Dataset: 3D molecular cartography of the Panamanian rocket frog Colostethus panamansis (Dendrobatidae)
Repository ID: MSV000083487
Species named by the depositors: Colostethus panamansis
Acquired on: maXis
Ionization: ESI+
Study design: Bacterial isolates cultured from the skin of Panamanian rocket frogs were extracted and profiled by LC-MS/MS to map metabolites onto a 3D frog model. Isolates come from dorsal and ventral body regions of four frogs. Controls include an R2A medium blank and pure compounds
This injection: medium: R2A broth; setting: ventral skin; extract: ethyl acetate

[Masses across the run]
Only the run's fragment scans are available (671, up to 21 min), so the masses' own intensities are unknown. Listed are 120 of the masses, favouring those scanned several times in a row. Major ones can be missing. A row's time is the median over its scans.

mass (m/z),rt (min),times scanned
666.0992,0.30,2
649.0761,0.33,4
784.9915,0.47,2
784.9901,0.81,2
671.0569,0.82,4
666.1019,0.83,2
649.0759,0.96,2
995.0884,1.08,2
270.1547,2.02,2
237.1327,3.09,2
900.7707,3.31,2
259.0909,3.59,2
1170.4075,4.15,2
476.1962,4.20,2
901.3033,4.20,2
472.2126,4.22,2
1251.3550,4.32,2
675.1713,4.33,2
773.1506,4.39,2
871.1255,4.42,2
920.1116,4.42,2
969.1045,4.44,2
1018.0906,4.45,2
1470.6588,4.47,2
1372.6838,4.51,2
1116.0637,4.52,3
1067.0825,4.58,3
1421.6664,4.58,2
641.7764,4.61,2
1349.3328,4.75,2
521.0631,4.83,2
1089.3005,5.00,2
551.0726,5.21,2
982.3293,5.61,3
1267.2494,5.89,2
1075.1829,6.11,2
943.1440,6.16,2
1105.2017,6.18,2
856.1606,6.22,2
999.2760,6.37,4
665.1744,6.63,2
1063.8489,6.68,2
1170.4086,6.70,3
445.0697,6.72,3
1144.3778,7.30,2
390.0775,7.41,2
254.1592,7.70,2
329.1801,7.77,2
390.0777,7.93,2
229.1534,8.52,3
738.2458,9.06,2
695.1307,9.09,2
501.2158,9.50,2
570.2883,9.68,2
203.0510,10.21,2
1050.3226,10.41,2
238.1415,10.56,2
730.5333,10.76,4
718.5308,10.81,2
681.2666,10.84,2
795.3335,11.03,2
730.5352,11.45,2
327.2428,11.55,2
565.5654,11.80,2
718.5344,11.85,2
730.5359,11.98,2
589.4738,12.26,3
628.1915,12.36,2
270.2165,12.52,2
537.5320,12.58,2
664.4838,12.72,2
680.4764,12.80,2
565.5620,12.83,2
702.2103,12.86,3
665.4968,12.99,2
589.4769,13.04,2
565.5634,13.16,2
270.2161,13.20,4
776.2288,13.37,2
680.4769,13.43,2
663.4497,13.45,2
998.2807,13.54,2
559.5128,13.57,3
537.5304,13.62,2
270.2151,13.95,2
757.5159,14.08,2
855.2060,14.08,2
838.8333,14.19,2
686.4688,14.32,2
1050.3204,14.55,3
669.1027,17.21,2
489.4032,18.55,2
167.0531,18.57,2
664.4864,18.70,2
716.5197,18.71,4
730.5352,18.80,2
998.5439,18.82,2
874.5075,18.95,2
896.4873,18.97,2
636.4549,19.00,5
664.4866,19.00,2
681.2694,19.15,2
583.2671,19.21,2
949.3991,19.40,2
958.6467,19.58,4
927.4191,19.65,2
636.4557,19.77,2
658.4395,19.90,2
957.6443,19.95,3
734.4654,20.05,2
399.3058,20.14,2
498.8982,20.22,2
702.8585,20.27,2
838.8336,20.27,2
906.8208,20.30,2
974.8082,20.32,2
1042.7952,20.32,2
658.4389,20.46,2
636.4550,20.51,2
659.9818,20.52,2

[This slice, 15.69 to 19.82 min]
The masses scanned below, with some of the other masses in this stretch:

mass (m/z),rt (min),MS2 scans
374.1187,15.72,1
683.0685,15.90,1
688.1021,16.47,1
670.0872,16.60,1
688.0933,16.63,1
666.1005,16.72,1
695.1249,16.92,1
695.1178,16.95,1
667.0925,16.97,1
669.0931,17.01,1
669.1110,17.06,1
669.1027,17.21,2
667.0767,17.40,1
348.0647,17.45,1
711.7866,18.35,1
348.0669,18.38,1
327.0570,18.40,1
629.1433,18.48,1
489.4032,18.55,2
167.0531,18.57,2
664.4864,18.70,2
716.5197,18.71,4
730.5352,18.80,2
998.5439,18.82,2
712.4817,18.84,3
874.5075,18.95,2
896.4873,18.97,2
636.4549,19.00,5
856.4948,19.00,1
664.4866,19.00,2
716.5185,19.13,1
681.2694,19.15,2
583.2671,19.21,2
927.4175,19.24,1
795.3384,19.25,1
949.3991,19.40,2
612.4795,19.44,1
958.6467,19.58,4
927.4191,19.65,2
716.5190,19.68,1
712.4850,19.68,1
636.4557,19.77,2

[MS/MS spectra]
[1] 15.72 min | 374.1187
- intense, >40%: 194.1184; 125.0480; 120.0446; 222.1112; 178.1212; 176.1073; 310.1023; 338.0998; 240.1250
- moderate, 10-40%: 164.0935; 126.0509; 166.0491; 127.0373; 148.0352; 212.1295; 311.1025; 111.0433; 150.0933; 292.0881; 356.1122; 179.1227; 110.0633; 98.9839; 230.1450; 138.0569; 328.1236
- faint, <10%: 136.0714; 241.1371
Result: Mass differences fit 2 H2O to 338.0998, CH2O2 + H2O to 310.1023. Tentative formulas, best first: C18H20N3O4S+ 0.40; C14H20N3O9+ 0.15. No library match.

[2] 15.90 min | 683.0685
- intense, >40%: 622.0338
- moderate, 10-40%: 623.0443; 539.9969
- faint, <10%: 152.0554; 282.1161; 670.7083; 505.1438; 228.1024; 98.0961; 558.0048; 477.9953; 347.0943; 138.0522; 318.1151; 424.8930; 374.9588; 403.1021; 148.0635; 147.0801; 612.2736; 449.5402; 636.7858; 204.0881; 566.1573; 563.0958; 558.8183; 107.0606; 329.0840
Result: Mass differences fit C2H4O2 to 623.0443. Small ions: 98.0961 C6H12N+. Formula: undetermined. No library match.

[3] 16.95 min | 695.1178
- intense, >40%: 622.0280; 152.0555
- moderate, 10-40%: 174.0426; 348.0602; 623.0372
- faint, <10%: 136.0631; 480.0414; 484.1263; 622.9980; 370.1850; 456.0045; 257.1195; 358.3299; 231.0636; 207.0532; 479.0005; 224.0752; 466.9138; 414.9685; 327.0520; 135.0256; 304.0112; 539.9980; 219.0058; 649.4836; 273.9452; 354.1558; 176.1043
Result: Tentative formulas, best first: C20H33N4O19P2+ 0.12. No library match.

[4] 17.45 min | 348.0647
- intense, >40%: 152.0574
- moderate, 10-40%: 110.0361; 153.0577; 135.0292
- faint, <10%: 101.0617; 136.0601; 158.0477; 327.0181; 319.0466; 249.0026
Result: Tentative formulas, best first: C16H12F2N3O2S+ 0.89. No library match.

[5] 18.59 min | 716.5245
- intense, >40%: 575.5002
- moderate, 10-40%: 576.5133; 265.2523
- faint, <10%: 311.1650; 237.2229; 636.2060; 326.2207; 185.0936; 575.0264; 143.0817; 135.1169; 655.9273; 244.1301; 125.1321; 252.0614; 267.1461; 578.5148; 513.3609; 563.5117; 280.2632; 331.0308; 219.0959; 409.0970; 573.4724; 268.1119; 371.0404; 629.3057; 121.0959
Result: Lipid: PE 34:2 (C39H74NO8P, [M+H]+).
Peak assignments:
  m/z 125.1321 C9H17+
  m/z 135.1169 C10H15+
  m/z 185.0936 C6H18O4P+
  m/z 237.2229 C16H29O+
  m/z 244.1301 C8H23NO5P+
  m/z 252.0614 C8H15NO6P+
  m/z 265.2523 C18H33O+
  m/z 280.2632 C18H34NO+
  m/z 513.3609 C25H54O8P+
  m/z 563.5117 C33H72O4P+
  m/z 575.5002 C37H67O4+
  m/z 578.5148 C36H68NO4+

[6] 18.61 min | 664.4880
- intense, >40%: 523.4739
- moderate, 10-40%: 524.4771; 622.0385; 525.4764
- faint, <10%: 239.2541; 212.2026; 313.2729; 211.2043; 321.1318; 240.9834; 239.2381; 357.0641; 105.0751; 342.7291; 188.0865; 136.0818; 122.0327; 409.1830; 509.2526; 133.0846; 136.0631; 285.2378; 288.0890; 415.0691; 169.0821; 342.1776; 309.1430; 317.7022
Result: phosphatidylethanolamine; PE 30:0; C35H70NO8P; [M+H]+. Only the total of carbons and double bonds is known.
Peak assignments:
  m/z 211.2043 C14H27O+
  m/z 212.2026 C13H26NO+
  m/z 239.2381 C16H31O+
  m/z 313.2729 C19H37O3+
  m/z 523.4739 C33H63O4+

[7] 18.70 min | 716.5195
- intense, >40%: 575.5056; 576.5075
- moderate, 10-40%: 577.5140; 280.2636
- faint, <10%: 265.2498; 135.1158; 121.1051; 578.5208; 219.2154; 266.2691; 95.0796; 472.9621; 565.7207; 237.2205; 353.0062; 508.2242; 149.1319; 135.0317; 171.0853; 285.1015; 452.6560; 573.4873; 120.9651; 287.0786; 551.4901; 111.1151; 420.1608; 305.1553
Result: Lipid: PE 34:2 (C39H74NO8P, [M+H]+).
Peak assignments:
  m/z 135.1158 C10H15+
  m/z 265.2498 C18H33O+
  m/z 280.2636 C18H34NO+
  m/z 575.5056 C37H67O4+

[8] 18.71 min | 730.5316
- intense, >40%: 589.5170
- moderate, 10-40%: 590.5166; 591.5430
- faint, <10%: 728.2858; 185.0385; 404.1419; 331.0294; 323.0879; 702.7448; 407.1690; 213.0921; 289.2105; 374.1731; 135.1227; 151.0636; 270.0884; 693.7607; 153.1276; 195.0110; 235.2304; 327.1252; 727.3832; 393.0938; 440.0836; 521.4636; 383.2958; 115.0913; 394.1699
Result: C40H77NO8P+; most likely C40H76NO8P as [M+H]+. No structure assigned. (p = 0.78). Class: Glycerophospholipids. This scan alone may not settle the call.
Peak assignments:
  m/z 153.1276 C10H17O+
  m/z 213.0921 C14H13O2+
  m/z 521.4636 C30H66O4P+
  m/z 589.5170 C38H69O4+
  m/z 590.5166 C37H68NO4+

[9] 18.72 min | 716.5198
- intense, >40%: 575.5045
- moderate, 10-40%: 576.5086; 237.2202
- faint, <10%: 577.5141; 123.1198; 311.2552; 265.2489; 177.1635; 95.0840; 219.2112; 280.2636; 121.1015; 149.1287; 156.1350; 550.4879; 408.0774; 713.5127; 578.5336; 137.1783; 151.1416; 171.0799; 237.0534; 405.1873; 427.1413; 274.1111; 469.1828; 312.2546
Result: phosphatidylethanolamine; PE 34:2; C39H74NO8P; [M+H]+.
Peak assignments:
  m/z 177.1635 C13H21+
  m/z 237.2202 C16H29O+
  m/z 311.2552 C19H35O3+
  m/z 575.5045 C37H67O4+

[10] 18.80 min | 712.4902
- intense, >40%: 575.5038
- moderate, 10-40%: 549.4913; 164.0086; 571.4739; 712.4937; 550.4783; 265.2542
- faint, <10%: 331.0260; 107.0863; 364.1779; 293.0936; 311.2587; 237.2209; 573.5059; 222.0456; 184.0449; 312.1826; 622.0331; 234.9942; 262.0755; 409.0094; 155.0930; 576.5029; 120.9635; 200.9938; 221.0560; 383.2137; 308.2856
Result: A weak lead: PE 34:4, C39H70NO8P, [M+H]+. (p = 0.58).
Peak assignments:
  m/z 107.0863 C8H11+
  m/z 200.9938 C7H6O5P+
  m/z 221.0560 C8H14O5P+
  m/z 237.2209 C16H29O+
  m/z 265.2542 C18H33O+
  m/z 311.2587 C19H35O3+
  m/z 312.1826 C16H26NO5+
  m/z 549.4913 C35H65O4+
  m/z 571.4739 C37H63O4+
  m/z 575.5038 C37H67O4+
  m/z 712.4937 C39H71NO8P+ (precursor)

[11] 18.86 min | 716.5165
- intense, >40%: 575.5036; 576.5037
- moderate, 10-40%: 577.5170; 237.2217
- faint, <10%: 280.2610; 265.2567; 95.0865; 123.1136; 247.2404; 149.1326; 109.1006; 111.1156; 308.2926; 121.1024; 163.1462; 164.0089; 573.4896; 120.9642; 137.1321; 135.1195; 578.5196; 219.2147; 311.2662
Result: Composition C39H75NO8P+; not identified further. (p = 1.00). Class: Glycerophospholipids.
Peak assignments:
  m/z 95.0865 C7H11+
  m/z 237.2217 C16H29O+
  m/z 247.2404 C18H31+
  m/z 280.2610 C18H34NO+
  m/z 575.5036 C37H67O4+

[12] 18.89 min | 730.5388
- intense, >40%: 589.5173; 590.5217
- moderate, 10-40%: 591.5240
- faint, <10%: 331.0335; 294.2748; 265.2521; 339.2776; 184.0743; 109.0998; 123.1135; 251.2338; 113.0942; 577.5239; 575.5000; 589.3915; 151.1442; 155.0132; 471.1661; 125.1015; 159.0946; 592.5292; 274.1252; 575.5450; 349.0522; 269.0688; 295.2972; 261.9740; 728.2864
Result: Composition C40H77NO8P+; not identified further. (p = 0.99). Class: Glycerophospholipids.
Peak assignments:
  m/z 109.0998 C8H13+
  m/z 265.2521 C18H33O+
  m/z 577.5239 C37H69O4+
  m/z 589.3915 C31H58O8P+
  m/z 589.5173 C38H69O4+

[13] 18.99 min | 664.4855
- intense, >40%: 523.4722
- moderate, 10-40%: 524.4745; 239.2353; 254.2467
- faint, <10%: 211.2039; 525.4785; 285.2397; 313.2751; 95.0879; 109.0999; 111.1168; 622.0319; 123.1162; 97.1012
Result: C35H71NO8P+; most likely C35H70NO8P as [M+H]+. No structure assigned. (p = 0.97).
Peak assignments:
  m/z 211.2039 C14H27O+
  m/z 239.2353 C16H31O+
  m/z 254.2467 C16H32NO+
  m/z 285.2397 C17H33O3+
  m/z 313.2751 C19H37O3+
  m/z 523.4722 C33H63O4+

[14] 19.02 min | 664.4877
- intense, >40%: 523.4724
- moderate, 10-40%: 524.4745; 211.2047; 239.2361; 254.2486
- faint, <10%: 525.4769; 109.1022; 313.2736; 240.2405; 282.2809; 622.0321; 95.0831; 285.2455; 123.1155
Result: PE 30:0, C35H70NO8P, [M+H]+; phosphatidylethanolamine by its class-specific fragments. Only the total of carbons and double bonds is known.
Peak assignments:
  m/z 109.1022 C8H13+
  m/z 211.2047 C14H27O+
  m/z 239.2361 C16H31O+
  m/z 254.2486 C16H32NO+
  m/z 313.2736 C19H37O3+
  m/z 523.4724 C33H63O4+

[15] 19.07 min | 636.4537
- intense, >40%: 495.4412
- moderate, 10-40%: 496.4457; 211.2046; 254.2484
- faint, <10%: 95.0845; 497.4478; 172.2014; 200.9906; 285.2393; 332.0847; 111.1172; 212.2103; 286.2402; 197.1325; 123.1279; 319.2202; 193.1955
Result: C33H67NO8P+; most likely C33H66NO8P as [M+H]+. No structure assigned. (p = 0.95).
Peak assignments:
  m/z 95.0845 C7H11+
  m/z 211.2046 C14H27O+
  m/z 254.2484 C16H32NO+
  m/z 495.4412 C31H59O4+

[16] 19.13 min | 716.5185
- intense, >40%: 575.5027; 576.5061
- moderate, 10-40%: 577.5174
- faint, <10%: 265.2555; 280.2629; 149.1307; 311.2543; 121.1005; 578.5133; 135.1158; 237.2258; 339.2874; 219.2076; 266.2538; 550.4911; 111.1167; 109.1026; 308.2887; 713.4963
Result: C39H75NO8P+; most likely C39H74NO8P as [M+H]+. No structure assigned. (p = 0.96).
Peak assignments:
  m/z 149.1307 C11H17+
  m/z 265.2555 C18H33O+
  m/z 280.2629 C18H34NO+
  m/z 575.5027 C37H67O4+

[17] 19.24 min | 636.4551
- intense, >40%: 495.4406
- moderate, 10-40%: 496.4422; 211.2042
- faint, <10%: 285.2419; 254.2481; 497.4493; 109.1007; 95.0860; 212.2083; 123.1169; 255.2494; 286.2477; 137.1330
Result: Composition C33H67NO8P+; not identified further. (p = 1.00).
Peak assignments:
  m/z 95.0860 C7H11+
  m/z 109.1007 C8H13+
  m/z 211.2042 C14H27O+
  m/z 254.2481 C16H32NO+
  m/z 285.2419 C17H33O3+
  m/z 495.4406 C31H59O4+

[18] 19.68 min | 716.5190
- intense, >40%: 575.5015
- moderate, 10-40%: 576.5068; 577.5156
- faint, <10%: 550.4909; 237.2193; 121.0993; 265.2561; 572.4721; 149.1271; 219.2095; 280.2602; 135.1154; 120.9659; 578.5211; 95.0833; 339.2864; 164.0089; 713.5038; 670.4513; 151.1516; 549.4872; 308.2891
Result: phosphatidylethanolamine; PE 34:2; C39H74NO8P; [M+H]+. Sum composition; the individual chains are not resolved.
Peak assignments:
  m/z 219.2095 C16H27+
  m/z 237.2193 C16H29O+
  m/z 550.4909 C31H69NO4P+
  m/z 575.5015 C37H67O4+

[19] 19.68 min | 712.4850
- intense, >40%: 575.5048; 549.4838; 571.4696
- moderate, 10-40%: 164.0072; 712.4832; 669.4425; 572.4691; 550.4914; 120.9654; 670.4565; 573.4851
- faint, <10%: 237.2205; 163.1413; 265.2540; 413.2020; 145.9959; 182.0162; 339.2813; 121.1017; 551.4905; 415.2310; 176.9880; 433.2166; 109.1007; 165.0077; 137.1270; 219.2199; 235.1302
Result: C37H72NNaO8P+; most likely C37H72NO8P as [M+Na]+. No structure assigned. (p = 0.91). Class: Glycerophospholipids.
Peak assignments:
  m/z 121.1017 C9H13+
  m/z 145.9959 C2H6NNaO3P+
  m/z 164.0072 C2H8NNaO4P+
  m/z 265.2540 C18H33O+
  m/z 571.4696 C35H64NaO4+
  m/z 573.4851 C35H66NaO4+
  m/z 575.5048 C35H68NaO4+
  m/z 669.4425 C35H67NaO8P+
  m/z 712.4832 C37H72NNaO8P+ (precursor)

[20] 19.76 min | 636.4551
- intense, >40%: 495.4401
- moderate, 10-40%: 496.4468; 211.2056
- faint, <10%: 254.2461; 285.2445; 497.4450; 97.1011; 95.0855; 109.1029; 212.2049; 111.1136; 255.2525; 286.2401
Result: Composition C33H67NO8P+; not identified further. (p = 1.00).
Peak assignments:
  m/z 211.2056 C14H27O+
  m/z 254.2461 C16H32NO+
  m/z 285.2445 C17H33O3+
  m/z 495.4401 C31H59O4+

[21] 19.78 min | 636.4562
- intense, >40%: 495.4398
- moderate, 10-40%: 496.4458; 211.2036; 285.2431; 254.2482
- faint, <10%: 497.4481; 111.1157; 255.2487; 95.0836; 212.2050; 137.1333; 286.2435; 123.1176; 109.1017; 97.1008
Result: C33H67NO8P+; most likely C33H66NO8P as [M+H]+. No structure assigned. (p = 0.96).
Peak assignments:
  m/z 211.2036 C14H27O+
  m/z 254.2482 C16H32NO+
  m/z 285.2431 C17H33O3+
  m/z 495.4398 C31H59O4+

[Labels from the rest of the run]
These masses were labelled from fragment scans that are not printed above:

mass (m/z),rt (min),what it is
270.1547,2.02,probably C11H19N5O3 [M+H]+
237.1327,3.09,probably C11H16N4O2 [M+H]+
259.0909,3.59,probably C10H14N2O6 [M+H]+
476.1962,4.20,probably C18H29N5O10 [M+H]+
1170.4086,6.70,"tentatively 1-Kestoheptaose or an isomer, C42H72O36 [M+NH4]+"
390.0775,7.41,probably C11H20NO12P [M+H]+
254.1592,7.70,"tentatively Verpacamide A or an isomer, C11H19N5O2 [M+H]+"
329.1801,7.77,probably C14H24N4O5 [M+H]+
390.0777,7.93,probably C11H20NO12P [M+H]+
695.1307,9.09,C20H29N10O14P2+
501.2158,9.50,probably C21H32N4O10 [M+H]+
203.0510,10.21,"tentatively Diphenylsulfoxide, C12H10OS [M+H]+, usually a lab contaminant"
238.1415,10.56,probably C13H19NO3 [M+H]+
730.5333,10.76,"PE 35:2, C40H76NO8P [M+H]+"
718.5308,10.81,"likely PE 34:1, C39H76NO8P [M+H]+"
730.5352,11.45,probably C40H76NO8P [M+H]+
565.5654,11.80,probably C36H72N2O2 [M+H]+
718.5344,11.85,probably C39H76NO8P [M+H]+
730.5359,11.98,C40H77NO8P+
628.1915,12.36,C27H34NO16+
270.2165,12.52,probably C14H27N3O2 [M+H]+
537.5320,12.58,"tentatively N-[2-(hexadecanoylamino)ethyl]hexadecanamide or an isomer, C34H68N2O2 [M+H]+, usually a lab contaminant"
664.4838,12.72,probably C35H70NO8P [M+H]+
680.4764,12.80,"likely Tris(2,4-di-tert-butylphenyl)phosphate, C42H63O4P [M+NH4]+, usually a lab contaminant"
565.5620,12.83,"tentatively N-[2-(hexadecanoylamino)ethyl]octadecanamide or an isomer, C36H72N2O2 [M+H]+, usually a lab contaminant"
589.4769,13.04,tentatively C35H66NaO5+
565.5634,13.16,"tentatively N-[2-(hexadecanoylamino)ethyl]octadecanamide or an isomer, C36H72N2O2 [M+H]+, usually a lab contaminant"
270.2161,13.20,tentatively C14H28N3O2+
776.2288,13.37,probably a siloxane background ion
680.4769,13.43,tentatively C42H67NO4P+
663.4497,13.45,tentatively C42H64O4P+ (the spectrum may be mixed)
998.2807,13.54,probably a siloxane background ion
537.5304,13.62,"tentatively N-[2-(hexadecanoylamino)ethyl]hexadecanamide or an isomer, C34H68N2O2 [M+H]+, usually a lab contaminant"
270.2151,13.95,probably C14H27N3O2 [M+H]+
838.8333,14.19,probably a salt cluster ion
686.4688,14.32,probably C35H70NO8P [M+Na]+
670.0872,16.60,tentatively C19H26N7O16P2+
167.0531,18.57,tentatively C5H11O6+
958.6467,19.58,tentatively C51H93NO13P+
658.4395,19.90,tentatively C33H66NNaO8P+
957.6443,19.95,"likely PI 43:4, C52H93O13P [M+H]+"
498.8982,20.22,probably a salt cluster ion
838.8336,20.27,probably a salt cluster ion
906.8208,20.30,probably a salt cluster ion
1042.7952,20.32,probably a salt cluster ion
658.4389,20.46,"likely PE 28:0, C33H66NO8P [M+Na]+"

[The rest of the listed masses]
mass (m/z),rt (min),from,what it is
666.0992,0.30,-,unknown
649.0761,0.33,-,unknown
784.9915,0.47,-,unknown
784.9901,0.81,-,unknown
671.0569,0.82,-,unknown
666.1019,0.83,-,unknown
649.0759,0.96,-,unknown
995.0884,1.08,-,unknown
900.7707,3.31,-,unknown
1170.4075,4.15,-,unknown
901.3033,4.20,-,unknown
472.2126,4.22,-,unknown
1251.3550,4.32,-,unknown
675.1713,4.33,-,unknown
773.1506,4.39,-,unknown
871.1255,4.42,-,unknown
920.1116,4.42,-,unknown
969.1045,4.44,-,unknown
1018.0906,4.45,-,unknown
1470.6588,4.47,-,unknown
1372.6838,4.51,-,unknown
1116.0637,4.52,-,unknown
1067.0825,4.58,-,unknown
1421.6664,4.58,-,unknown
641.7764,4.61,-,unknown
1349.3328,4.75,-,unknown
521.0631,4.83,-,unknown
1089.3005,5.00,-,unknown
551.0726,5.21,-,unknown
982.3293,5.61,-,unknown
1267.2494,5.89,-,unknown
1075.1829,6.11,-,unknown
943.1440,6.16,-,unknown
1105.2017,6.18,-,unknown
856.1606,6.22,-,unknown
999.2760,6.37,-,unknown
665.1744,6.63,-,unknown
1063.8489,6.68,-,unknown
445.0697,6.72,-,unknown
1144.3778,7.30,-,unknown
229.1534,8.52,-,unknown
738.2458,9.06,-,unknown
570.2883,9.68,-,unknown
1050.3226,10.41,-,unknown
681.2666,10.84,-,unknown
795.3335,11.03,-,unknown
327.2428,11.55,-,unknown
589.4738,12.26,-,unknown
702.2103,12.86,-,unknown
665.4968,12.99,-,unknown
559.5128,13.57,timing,"probably [M+Na]+ of the molecule that gives 537.5304 (tentatively N-[2-(hexadecanoylamino)ethyl]hexadecanamide or an isomer), usually a lab contaminant"
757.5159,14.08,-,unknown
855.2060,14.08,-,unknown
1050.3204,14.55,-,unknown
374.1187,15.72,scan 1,unknown
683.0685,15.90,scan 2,unknown
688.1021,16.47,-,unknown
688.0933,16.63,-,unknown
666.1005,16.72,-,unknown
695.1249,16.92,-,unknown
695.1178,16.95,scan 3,unknown
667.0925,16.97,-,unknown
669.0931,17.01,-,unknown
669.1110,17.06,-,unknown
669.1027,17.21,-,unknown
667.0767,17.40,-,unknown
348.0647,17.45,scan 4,unknown
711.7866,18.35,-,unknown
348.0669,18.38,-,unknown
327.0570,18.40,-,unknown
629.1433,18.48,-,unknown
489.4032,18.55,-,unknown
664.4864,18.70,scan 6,"PE 30:0, C35H70NO8P [M+H]+"
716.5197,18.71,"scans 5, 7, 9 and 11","PE 34:2, C39H74NO8P [M+H]+"
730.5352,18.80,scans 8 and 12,probably C40H76NO8P [M+H]+
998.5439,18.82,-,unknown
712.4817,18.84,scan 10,"tentatively PE 34:4, C39H70NO8P [M+H]+"
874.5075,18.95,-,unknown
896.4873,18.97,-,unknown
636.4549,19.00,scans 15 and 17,probably C33H66NO8P [M+H]+
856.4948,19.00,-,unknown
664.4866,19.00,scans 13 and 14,"PE 30:0, C35H70NO8P [M+H]+"
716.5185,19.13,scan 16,probably C39H74NO8P [M+H]+
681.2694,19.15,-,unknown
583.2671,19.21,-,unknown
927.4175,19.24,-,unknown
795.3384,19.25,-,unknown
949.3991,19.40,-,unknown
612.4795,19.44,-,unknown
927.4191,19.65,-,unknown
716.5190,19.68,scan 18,"PE 34:2, C39H74NO8P [M+H]+"
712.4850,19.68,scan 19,probably C37H72NO8P [M+Na]+
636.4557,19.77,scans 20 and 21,probably C33H66NO8P [M+H]+
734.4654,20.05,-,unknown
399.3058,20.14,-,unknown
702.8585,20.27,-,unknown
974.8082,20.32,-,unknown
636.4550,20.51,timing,probably [M+H]+ of the molecule that gives 658.4389 (likely PE 28:0)
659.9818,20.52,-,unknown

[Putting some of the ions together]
- At 13.62 min, 2 masses probably come from one molecule, tentatively N-[2-(hexadecanoylamino)ethyl]hexadecanamide or an isomer (C34H68N2O2), usually a lab contaminant: 537.5304 [M+H]+ and 559.5128 [M+Na]+.
- At 20.46 min, 2 masses probably come from one molecule, likely PE 28:0 (C33H66NO8P): 658.4389 [M+Na]+ and 636.4550 [M+H]+.